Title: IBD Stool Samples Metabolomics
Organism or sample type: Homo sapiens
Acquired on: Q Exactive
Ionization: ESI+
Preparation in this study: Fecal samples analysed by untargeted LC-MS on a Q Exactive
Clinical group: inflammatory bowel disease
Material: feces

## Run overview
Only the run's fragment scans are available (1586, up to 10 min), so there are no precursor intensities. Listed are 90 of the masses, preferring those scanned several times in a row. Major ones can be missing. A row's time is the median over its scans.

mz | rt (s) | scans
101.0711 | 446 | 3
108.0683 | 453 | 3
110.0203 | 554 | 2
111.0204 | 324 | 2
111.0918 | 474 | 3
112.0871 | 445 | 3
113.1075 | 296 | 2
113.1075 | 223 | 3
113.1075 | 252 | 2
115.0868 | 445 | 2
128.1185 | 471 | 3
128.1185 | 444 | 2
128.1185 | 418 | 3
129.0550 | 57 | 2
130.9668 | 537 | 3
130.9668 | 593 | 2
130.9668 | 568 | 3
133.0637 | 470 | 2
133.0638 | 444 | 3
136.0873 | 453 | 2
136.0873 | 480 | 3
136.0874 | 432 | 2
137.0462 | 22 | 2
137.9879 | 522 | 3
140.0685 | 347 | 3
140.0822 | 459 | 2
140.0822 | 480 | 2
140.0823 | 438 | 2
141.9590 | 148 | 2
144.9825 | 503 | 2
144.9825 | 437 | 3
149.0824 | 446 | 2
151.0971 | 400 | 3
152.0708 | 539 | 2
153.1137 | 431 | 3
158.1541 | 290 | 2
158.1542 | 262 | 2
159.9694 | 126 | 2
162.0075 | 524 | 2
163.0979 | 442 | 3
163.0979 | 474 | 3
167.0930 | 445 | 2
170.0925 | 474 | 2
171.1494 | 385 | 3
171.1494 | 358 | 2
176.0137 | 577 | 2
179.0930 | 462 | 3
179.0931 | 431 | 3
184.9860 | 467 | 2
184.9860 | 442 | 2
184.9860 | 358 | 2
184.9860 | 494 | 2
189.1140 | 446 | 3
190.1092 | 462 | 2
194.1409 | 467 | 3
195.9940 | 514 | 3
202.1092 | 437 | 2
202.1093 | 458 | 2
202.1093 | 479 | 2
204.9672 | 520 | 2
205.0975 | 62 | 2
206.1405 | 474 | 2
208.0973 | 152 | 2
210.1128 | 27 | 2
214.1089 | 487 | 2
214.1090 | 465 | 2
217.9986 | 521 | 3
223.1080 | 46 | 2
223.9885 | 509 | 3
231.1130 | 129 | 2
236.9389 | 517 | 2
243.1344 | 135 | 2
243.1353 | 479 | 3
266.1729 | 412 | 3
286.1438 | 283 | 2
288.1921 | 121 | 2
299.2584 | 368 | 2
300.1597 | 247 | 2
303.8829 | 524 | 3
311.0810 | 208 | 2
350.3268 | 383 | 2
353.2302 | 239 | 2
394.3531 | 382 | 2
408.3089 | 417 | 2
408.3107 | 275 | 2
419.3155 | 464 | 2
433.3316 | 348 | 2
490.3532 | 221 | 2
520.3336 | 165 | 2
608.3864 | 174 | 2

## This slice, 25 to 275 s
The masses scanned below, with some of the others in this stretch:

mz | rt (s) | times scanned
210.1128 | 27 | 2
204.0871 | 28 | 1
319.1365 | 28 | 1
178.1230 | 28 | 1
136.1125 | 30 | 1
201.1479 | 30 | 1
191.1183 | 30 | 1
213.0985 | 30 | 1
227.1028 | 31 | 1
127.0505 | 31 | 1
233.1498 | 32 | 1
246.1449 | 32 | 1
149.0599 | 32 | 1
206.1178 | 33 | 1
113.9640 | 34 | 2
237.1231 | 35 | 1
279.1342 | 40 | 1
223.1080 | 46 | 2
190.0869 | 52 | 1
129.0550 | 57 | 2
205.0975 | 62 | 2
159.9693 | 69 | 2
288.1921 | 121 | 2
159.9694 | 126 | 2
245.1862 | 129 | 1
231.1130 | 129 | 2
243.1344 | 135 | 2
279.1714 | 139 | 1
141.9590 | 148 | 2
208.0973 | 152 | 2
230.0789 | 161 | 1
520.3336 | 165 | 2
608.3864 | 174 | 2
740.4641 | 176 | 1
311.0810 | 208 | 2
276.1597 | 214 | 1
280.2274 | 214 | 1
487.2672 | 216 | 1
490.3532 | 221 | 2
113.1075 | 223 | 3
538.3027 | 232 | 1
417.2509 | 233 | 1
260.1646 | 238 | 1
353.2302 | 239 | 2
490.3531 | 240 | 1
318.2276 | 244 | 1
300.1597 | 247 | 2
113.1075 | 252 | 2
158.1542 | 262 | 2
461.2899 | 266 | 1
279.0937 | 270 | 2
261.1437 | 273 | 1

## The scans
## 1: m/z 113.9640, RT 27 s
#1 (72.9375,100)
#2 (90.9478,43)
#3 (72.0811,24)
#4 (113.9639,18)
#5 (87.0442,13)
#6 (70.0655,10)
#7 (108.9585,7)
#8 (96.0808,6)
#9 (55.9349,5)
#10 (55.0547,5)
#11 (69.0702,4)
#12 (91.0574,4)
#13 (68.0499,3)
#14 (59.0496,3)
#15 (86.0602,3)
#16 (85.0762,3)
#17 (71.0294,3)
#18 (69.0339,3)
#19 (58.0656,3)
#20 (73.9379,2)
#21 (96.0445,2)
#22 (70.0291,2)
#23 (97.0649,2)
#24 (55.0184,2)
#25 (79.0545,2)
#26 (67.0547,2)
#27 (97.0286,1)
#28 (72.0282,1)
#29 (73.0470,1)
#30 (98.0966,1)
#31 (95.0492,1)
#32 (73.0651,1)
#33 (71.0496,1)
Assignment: Likely iron adduct ion: FeC2H4NO+. Estimated probability 0.97.

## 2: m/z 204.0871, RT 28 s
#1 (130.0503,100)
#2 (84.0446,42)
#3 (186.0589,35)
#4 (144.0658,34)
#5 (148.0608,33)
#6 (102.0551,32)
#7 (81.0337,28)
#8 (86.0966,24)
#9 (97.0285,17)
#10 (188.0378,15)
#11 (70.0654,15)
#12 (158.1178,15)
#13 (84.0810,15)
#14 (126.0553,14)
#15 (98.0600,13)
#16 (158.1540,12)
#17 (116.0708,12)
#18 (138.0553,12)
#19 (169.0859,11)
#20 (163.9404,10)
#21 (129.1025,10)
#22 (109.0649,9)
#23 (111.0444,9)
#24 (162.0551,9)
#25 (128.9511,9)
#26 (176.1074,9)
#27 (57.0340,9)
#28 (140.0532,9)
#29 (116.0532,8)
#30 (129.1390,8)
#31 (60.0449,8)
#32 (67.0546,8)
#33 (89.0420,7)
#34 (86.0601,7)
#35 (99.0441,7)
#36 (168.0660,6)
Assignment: [M+H]+ of C8H13NO5; a weak lead is 2-(propanoylamino)pentanedioic acid, CCC(=O)NC(CCC(=O)O)C(=O)O or something close to it. Estimated probability 0.55. Likely class: Carboxylic acids and derivatives.
Candidates for C8H13NO5 [M+H]+, with the chance of each: 2-(propanoylamino)pentanedioic acid, CCC(=O)NC(CCC(=O)O)C(=O)O 0.39 | none of these 0.61
Annotated peaks: m/z 168.0660 C8H10NO3+ (loss of 2 H2O) | m/z 148.0608 C5H10NO4+ (loss of C3H4O) | m/z 144.0658 C6H10NO3+ (loss of C2H4O2) | m/z 138.0553 C7H8NO2+ | m/z 130.0503 C5H8NO3+ (loss of C3H6O2) | m/z 126.0553 C6H8NO2+ (loss of C2H6O3) | m/z 116.0708 C5H10NO2+ (loss of C3H4O3) | m/z 111.0444 C6H7O2+ (loss of C2H7NO3) | m/z 109.0649 C7H9O+ (loss of CH5NO4) | m/z 102.0551 C4H8NO2+ | m/z 99.0441 C5H7O2+ | m/z 98.0600 C5H8NO+ | m/z 97.0285 C5H5O2+ | m/z 86.0966 C5H12N+ | m/z 86.0601 C4H8NO+ | m/z 84.0810 C5H10N+ | m/z 84.0446 C4H6NO+ | m/z 81.0337 C5H5O+ | m/z 70.0654 C4H8N+ | m/z 67.0546 C5H7+ | m/z 60.0449 C2H6NO+ | m/z 57.0340 C3H5O+

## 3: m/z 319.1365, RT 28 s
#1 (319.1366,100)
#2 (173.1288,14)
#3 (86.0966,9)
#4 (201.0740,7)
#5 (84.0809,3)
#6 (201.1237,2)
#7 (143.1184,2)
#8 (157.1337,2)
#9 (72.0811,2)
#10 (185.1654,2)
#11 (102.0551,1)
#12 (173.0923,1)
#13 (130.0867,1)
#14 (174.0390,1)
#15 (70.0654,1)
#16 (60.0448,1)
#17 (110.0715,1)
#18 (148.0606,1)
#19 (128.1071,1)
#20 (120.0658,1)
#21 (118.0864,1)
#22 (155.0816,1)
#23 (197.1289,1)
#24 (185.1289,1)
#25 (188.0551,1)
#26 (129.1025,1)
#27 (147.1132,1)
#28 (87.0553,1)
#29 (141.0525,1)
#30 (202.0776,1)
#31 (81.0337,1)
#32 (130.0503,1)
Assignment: By mass alone: 173.1288 C8H17N2O2+, 173.0923 C7H13N2O3+, 157.1337 C8H17N2O+, 155.0816 C7H11N2O2+, 148.0606 C5H10NO4+, 143.1184 C7H15N2O+, 130.0867 C6H12NO2+, 128.1071 C7H14NO+, 120.0658 C4H10NO3+, 118.0864 C5H12NO2+, 110.0715 C5H8N3+, 102.0551 C4H8NO2+, 86.0966 C5H12N+, 84.0809 C5H10N+, 72.0811 C4H10N+, 70.0654 C4H8N+, 60.0448 C2H6NO+. Commonly read as 86.0966 (leucine or isoleucine immonium), 84.0809 (lysine or pipecolate immonium), though other structures fit.

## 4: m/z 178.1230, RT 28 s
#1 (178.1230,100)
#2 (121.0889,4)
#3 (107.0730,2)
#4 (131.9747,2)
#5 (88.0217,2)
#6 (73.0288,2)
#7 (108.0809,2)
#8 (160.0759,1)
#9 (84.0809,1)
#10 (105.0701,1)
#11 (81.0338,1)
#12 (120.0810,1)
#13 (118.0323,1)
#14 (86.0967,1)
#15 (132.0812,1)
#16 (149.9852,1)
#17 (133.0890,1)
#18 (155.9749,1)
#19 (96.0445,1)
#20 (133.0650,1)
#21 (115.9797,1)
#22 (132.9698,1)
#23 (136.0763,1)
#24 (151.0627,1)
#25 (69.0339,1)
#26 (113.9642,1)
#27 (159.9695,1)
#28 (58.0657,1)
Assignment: C11H16NO+; most likely C11H15NO as [M+H]+. No structure assigned. Estimated probability 0.92.
Annotated peaks: m/z 178.1230 C11H16NO+ precursor | m/z 136.0763 C8H10NO+ (loss of C3H6) | m/z 133.0890 C9H11N+• | m/z 133.0650 C9H9O+ (loss of C2H7N) | m/z 132.0812 C9H10N+ (loss of C2H6O) | m/z 121.0889 C8H11N+• | m/z 120.0810 C8H10N+ (loss of C3H6O) | m/z 108.0809 C7H10N+ (loss of C4H6O) | m/z 107.0730 C7H9N+• | m/z 105.0701 C8H9+ (loss of C3H7NO) | m/z 96.0445 C5H6NO+ (loss of C6H10) | m/z 86.0967 C5H12N+ (loss of C6H4O) | m/z 84.0809 C5H10N+ (loss of C6H6O) | m/z 81.0338 C5H5O+ (loss of C6H11N) | m/z 69.0339 C4H5O+ | m/z 58.0657 C3H8N+

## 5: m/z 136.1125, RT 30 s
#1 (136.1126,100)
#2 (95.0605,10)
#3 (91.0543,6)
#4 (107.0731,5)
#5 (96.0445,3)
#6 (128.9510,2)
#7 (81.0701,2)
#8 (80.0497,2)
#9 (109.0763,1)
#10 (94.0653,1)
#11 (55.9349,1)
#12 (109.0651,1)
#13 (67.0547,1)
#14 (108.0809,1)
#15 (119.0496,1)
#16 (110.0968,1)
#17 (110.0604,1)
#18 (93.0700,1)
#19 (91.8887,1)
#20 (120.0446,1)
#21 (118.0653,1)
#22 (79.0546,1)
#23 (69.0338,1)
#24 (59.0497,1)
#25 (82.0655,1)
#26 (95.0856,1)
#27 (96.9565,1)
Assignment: The ion is C9H14N+.

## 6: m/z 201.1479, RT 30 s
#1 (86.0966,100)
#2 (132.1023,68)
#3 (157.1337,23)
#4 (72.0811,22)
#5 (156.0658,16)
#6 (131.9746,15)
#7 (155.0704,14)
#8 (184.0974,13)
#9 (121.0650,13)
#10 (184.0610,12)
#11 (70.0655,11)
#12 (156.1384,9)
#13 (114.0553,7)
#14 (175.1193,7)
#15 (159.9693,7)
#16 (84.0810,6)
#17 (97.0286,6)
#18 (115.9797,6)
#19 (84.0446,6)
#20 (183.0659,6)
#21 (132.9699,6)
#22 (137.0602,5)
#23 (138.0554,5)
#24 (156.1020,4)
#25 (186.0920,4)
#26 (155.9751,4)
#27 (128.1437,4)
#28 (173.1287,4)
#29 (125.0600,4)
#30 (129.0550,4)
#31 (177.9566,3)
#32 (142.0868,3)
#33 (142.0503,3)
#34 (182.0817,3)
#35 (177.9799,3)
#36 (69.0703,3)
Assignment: By mass alone: 157.1337 C8H17N2O+, 156.1384 C9H18NO+, 132.1023 C6H14NO2+.

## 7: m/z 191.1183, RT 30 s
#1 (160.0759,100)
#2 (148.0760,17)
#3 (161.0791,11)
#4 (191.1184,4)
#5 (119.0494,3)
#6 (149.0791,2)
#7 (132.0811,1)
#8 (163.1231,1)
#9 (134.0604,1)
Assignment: Likely N-Methylserotonin, CNCCc1c[nH]c2ccc(O)cc12 (C11H14N2O, [M+H]+). Estimated probability 0.78. Likely class: Indoles and derivatives.
Candidates for C11H14N2O [M+H]+, with the chance of each: N-Methylserotonin, CNCCc1c[nH]c2ccc(O)cc12 0.78 | none of these 0.22
Annotated peaks: m/z 191.1184 C11H15N2O+ precursor | m/z 160.0759 C10H10NO+ (loss of CH5N) | m/z 148.0760 C9H10NO+ (loss of C2H5N)

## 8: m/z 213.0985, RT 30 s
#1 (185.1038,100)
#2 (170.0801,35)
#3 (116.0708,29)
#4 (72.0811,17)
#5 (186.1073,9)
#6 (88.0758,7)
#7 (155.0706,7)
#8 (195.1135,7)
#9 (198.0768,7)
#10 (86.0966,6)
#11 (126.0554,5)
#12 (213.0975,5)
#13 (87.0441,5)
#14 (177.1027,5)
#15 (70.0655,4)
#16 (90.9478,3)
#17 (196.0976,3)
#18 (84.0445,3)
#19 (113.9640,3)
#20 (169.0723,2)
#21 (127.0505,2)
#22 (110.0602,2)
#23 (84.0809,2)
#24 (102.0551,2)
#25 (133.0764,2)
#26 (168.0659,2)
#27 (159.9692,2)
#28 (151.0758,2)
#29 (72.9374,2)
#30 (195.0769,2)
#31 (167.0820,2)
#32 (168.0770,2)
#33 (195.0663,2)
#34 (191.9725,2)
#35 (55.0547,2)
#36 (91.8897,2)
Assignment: [M+H]+ of C8H12N4O3; best candidate, uncertain: CN(C=O)c1c(N)n(C)c(=O)n(C)c1=O. Estimated probability 0.62.
Candidates for C8H12N4O3 [M+H]+, with the chance of each: CN(C=O)c1c(N)n(C)c(=O)n(C)c1=O 0.62 | none of these 0.38
Annotated peaks: m/z 213.0975 C8H13N4O3+ precursor | m/z 185.1038 C7H13N4O2+ (loss of CO) | m/z 170.0801 C6H10N4O2+• | m/z 126.0554 C6H8NO2+ (loss of C2H5N3O) | m/z 116.0708 C5H10NO2+ (loss of C3H3N3O) | m/z 88.0758 C4H10NO+ | m/z 87.0441 C4H7O2+ | m/z 86.0966 C5H12N+ | m/z 72.0811 C4H10N+

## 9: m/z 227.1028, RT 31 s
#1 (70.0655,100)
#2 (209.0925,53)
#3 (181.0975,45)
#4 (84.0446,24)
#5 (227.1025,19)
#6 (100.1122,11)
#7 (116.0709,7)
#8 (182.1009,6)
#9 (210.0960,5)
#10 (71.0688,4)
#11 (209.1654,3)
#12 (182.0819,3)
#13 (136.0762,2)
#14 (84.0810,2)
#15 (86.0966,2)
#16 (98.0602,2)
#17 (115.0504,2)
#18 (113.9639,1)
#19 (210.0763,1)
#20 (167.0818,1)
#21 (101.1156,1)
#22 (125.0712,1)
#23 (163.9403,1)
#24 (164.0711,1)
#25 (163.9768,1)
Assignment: [M+H]+ of C10H14N2O4; probably Cyclo(Pro-Glu), O=C(O)CCC1NC(=O)C2CCCN2C1=O or a near isomer. Estimated probability 0.74.
Annotated peaks: m/z 227.1025 C10H15N2O4+ precursor | m/z 209.0925 C10H13N2O3+ (loss of H2O) | m/z 181.0975 C9H13N2O2+ (loss of CH2O2) | m/z 116.0709 C5H10NO2+ | m/z 84.0446 C4H6NO+ | m/z 70.0655 C4H8N+

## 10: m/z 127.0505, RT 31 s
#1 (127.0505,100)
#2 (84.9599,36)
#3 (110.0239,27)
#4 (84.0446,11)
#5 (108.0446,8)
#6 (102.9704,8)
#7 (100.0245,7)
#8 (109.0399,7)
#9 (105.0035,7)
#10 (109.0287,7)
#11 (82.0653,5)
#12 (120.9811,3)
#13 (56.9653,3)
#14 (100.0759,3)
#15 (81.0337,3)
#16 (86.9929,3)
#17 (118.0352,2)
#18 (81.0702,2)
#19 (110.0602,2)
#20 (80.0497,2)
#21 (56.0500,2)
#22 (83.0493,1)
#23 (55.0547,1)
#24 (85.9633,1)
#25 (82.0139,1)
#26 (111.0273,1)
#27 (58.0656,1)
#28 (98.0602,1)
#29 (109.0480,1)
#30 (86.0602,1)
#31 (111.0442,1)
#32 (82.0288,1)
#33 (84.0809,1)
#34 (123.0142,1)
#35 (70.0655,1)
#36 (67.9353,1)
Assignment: Likely Thymine, Cc1cnc(O)nc1O (C5H6N2O2, [M+H]+).

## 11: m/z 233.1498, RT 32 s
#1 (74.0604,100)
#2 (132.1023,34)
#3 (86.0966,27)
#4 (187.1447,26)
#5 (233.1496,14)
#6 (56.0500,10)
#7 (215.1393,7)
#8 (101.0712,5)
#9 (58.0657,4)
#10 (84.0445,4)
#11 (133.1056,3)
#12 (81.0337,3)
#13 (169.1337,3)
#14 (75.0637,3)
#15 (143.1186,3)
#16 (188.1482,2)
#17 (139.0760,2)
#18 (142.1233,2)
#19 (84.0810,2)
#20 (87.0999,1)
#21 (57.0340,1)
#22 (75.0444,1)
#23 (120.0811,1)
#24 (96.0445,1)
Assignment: C10H21N2O4+; most likely C10H20N2O4 as [M+H]+. No structure assigned. Estimated probability 0.99.
Annotated peaks: m/z 233.1496 C10H21N2O4+ precursor | m/z 215.1393 C10H19N2O3+ (loss of H2O) | m/z 187.1447 C9H19N2O2+ (loss of CH2O2) | m/z 132.1023 C6H14NO2+ | m/z 101.0712 C4H9N2O+ | m/z 86.0966 C5H12N+ | m/z 74.0604 C3H8NO+ | m/z 58.0657 C3H8N+ | m/z 56.0500 C3H6N+

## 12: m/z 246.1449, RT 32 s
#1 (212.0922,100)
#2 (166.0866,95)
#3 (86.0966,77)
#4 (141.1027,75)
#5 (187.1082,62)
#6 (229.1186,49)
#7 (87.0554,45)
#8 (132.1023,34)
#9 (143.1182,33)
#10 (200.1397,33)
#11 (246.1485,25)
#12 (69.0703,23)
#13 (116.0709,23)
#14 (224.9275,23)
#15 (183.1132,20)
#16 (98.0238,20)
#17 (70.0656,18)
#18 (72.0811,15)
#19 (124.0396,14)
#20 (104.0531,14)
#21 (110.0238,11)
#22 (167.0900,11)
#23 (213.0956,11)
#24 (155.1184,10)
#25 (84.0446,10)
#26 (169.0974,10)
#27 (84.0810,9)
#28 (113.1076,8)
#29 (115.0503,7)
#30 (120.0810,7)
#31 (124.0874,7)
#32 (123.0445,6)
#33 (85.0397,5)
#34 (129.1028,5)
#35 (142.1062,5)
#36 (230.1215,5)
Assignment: C10H20N3O4+; most likely C10H19N3O4 as [M+H]+. No structure assigned. Estimated probability 0.96. Likely class: Carboxylic acids and derivatives.
Candidates for C10H19N3O4 [M+H]+, with the chance of each: Asparaginyl-Isoleucine, CCC(C)C(NC(=O)C(N)CC(N)=O)C(=O)O 0.18 | Asn-Leu, CC(C)CC(NC(=O)C(N)CC(N)=O)C(=O)O 0.04 | none of these 0.78
Annotated peaks: m/z 229.1186 C10H17N2O4+ (loss of NH3) | m/z 200.1397 C9H18N3O2+ (loss of CH2O2) | m/z 187.1082 C8H15N2O3+ (loss of C2H5NO) | m/z 183.1132 C9H15N2O2+ (loss of CH5NO2) | m/z 169.0974 C8H13N2O2+ (loss of C2H7NO2) | m/z 166.0866 C9H12NO2+ | m/z 155.1184 C8H15N2O+ (loss of C2H5NO3) | m/z 143.1182 C7H15N2O+ | m/z 141.1027 C7H13N2O+ | m/z 132.1023 C6H14NO2+ | m/z 129.1028 C6H13N2O+ | m/z 124.0874 C6H10N3+ | m/z 124.0396 C6H6NO2+ | m/z 123.0445 C7H7O2+ | m/z 120.0810 C8H10N+ | m/z 116.0709 C5H10NO2+ | m/z 115.0503 C4H7N2O2+ | m/z 113.1076 C6H13N2+ | m/z 110.0238 C5H4NO2+ | m/z 98.0238 C4H4NO2+ | m/z 87.0554 C3H7N2O+ | m/z 86.0966 C5H12N+ | m/z 85.0397 C3H5N2O+ | m/z 84.0810 C5H10N+ | m/z 84.0446 C4H6NO+ | m/z 72.0811 C4H10N+ | m/z 70.0656 C4H8N+ | m/z 69.0703 C5H9+

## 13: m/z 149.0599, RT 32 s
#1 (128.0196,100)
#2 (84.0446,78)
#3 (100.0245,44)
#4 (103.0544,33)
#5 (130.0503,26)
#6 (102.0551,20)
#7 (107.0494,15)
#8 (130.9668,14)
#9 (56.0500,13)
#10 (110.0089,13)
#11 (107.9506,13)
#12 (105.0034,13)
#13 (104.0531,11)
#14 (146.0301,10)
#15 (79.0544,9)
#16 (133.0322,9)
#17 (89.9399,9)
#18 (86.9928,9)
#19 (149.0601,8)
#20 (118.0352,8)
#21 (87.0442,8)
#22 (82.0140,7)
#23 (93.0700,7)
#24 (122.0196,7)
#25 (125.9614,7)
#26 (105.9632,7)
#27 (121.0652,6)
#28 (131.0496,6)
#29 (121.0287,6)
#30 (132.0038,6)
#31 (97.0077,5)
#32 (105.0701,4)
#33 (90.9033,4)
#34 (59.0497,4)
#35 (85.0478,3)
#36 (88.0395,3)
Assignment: The ion is C9H9O2+. A better scan would help confirm this. Some main peaks are unassigned, so the spectrum may be mixed.

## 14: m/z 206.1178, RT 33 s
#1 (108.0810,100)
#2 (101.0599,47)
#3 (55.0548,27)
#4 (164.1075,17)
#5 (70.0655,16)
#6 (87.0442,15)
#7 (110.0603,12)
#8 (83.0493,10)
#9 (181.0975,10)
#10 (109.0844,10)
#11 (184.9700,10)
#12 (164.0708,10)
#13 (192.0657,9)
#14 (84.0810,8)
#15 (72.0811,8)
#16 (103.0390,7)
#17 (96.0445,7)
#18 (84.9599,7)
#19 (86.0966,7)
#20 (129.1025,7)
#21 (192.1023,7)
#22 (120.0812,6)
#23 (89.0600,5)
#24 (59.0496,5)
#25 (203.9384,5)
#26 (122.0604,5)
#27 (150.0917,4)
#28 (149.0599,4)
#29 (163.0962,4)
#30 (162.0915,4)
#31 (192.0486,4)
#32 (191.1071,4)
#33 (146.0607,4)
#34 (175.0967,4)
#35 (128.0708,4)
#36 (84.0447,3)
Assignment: C12H16NO2+; most likely C12H15NO2 as [M+H]+. No structure assigned. Estimated probability 0.70.
Annotated peaks: m/z 192.1023 C11H14NO2+ (loss of CH2) | m/z 164.1075 C10H14NO+ (loss of C2H2O) | m/z 164.0708 C9H10NO2+ (loss of C3H6) | m/z 162.0915 C10H12NO+ (loss of C2H4O) | m/z 150.0917 C9H12NO+ (loss of C3H4O) | m/z 149.0599 C9H9O2+ (loss of C3H7N) | m/z 122.0604 C7H8NO+ (loss of C5H8O) | m/z 120.0812 C8H10N+ (loss of C4H6O2) | m/z 110.0603 C6H8NO+ (loss of C6H8O) | m/z 108.0810 C7H10N+ (loss of C5H6O2) | m/z 101.0599 C5H9O2+ | m/z 96.0445 C5H6NO+ | m/z 87.0442 C4H7O2+ | m/z 86.0966 C5H12N+ | m/z 84.0810 C5H10N+ | m/z 83.0493 C5H7O+ | m/z 72.0811 C4H10N+ | m/z 70.0655 C4H8N+ | m/z 59.0496 C3H7O+ | m/z 55.0548 C4H7+

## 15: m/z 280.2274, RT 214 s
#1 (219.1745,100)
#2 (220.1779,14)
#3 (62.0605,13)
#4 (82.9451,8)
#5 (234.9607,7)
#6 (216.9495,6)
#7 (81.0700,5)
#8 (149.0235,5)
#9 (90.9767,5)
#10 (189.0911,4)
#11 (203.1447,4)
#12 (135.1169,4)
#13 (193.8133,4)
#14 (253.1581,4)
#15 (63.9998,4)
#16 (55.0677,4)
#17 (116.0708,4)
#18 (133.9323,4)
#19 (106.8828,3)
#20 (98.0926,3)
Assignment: By mass alone: 81.0700 C6H9+, 62.0605 C2H8NO+. Formula candidates: C17H30NO2+ 0.31.

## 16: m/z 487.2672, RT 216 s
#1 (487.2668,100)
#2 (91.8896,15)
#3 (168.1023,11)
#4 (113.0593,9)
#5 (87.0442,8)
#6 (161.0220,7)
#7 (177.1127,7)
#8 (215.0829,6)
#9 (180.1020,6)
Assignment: C26H40NaO7+; most likely C26H40O7 as [M+Na]+. No structure assigned. Another ion of the same compound would help confirm this. Estimated probability 0.92.
Annotated peaks: m/z 487.2668 C26H40NaO7+ precursor | m/z 161.0220 C7H6NaO3+ | m/z 113.0593 C6H9O2+ | m/z 87.0442 C4H7O2+

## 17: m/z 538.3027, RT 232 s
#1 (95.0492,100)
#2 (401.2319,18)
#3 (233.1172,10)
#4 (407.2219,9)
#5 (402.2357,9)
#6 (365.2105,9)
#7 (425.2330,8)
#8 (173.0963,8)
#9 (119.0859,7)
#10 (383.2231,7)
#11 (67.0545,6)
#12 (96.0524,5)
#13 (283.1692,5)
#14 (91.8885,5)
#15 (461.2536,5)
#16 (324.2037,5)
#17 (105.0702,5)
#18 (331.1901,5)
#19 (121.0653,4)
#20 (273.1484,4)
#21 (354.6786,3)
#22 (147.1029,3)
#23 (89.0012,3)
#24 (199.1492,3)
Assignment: By mass alone: 119.0859 C9H11+, 95.0492 C6H7O+, 67.0545 C5H7+.

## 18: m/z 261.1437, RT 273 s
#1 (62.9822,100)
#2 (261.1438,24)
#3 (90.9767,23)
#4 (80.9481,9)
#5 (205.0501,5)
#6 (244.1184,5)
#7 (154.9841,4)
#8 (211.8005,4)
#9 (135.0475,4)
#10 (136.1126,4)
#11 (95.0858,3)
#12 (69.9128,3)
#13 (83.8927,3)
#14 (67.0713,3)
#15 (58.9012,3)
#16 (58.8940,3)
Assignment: Likely inorganic or metal-containing ion. Estimated probability 0.80.

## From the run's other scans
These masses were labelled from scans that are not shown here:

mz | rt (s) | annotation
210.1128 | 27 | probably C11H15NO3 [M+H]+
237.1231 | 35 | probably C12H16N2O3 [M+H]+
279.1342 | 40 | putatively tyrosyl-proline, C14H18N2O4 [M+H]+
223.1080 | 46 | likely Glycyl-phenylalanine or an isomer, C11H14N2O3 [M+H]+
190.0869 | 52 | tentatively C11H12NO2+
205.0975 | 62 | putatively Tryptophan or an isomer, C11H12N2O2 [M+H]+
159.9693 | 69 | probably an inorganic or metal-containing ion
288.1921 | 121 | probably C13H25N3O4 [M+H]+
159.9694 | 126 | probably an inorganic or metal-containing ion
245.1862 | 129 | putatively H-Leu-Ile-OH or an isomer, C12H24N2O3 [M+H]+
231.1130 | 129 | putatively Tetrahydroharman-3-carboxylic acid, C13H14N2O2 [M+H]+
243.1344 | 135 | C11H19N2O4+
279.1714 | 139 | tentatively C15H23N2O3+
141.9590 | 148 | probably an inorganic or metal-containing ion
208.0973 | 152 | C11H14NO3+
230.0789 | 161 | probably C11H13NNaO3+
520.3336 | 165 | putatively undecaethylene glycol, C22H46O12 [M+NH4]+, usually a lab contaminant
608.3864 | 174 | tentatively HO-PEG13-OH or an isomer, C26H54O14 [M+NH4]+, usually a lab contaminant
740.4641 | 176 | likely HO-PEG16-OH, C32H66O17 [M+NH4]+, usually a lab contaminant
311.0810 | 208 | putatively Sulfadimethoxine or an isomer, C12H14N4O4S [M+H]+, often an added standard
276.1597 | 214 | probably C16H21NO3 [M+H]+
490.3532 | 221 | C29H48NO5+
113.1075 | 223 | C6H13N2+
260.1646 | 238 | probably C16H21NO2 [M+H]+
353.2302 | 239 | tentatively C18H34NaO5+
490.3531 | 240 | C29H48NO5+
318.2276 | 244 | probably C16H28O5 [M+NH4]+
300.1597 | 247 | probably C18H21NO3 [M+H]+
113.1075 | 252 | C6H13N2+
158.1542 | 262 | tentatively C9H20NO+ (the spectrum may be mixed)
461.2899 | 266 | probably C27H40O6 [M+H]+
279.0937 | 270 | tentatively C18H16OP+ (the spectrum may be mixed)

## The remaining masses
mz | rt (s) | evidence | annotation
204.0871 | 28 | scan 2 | tentatively 2-(propanoylamino)pentanedioic acid or an isomer, C8H13NO5 [M+H]+
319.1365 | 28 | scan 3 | unknown
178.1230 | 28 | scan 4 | probably C11H15NO [M+H]+
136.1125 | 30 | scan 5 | probably C9H14N+
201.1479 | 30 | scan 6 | unknown
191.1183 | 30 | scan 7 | likely N-Methylserotonin, C11H14N2O [M+H]+
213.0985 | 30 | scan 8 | tentatively CN(C=O)c1c(N)n(C)c(=O)n(C)c1=O, C8H12N4O3 [M+H]+
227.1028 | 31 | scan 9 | likely Cyclo(Pro-Glu) or an isomer, C10H14N2O4 [M+H]+
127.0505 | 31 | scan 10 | likely Thymine, C5H6N2O2 [M+H]+
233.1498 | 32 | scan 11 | probably C10H20N2O4 [M+H]+
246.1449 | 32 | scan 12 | probably C10H19N3O4 [M+H]+
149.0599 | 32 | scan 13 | probably C9H9O2+ (the spectrum may be mixed)
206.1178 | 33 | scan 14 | probably C12H15NO2 [M+H]+
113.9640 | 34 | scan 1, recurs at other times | probably an iron adduct ion (perhaps background, or a peak's tail)
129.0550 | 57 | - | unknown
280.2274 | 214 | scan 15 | unknown
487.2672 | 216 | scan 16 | probably C26H40O7 [M+Na]+
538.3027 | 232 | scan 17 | unknown
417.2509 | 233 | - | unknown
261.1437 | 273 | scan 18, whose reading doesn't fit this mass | unknown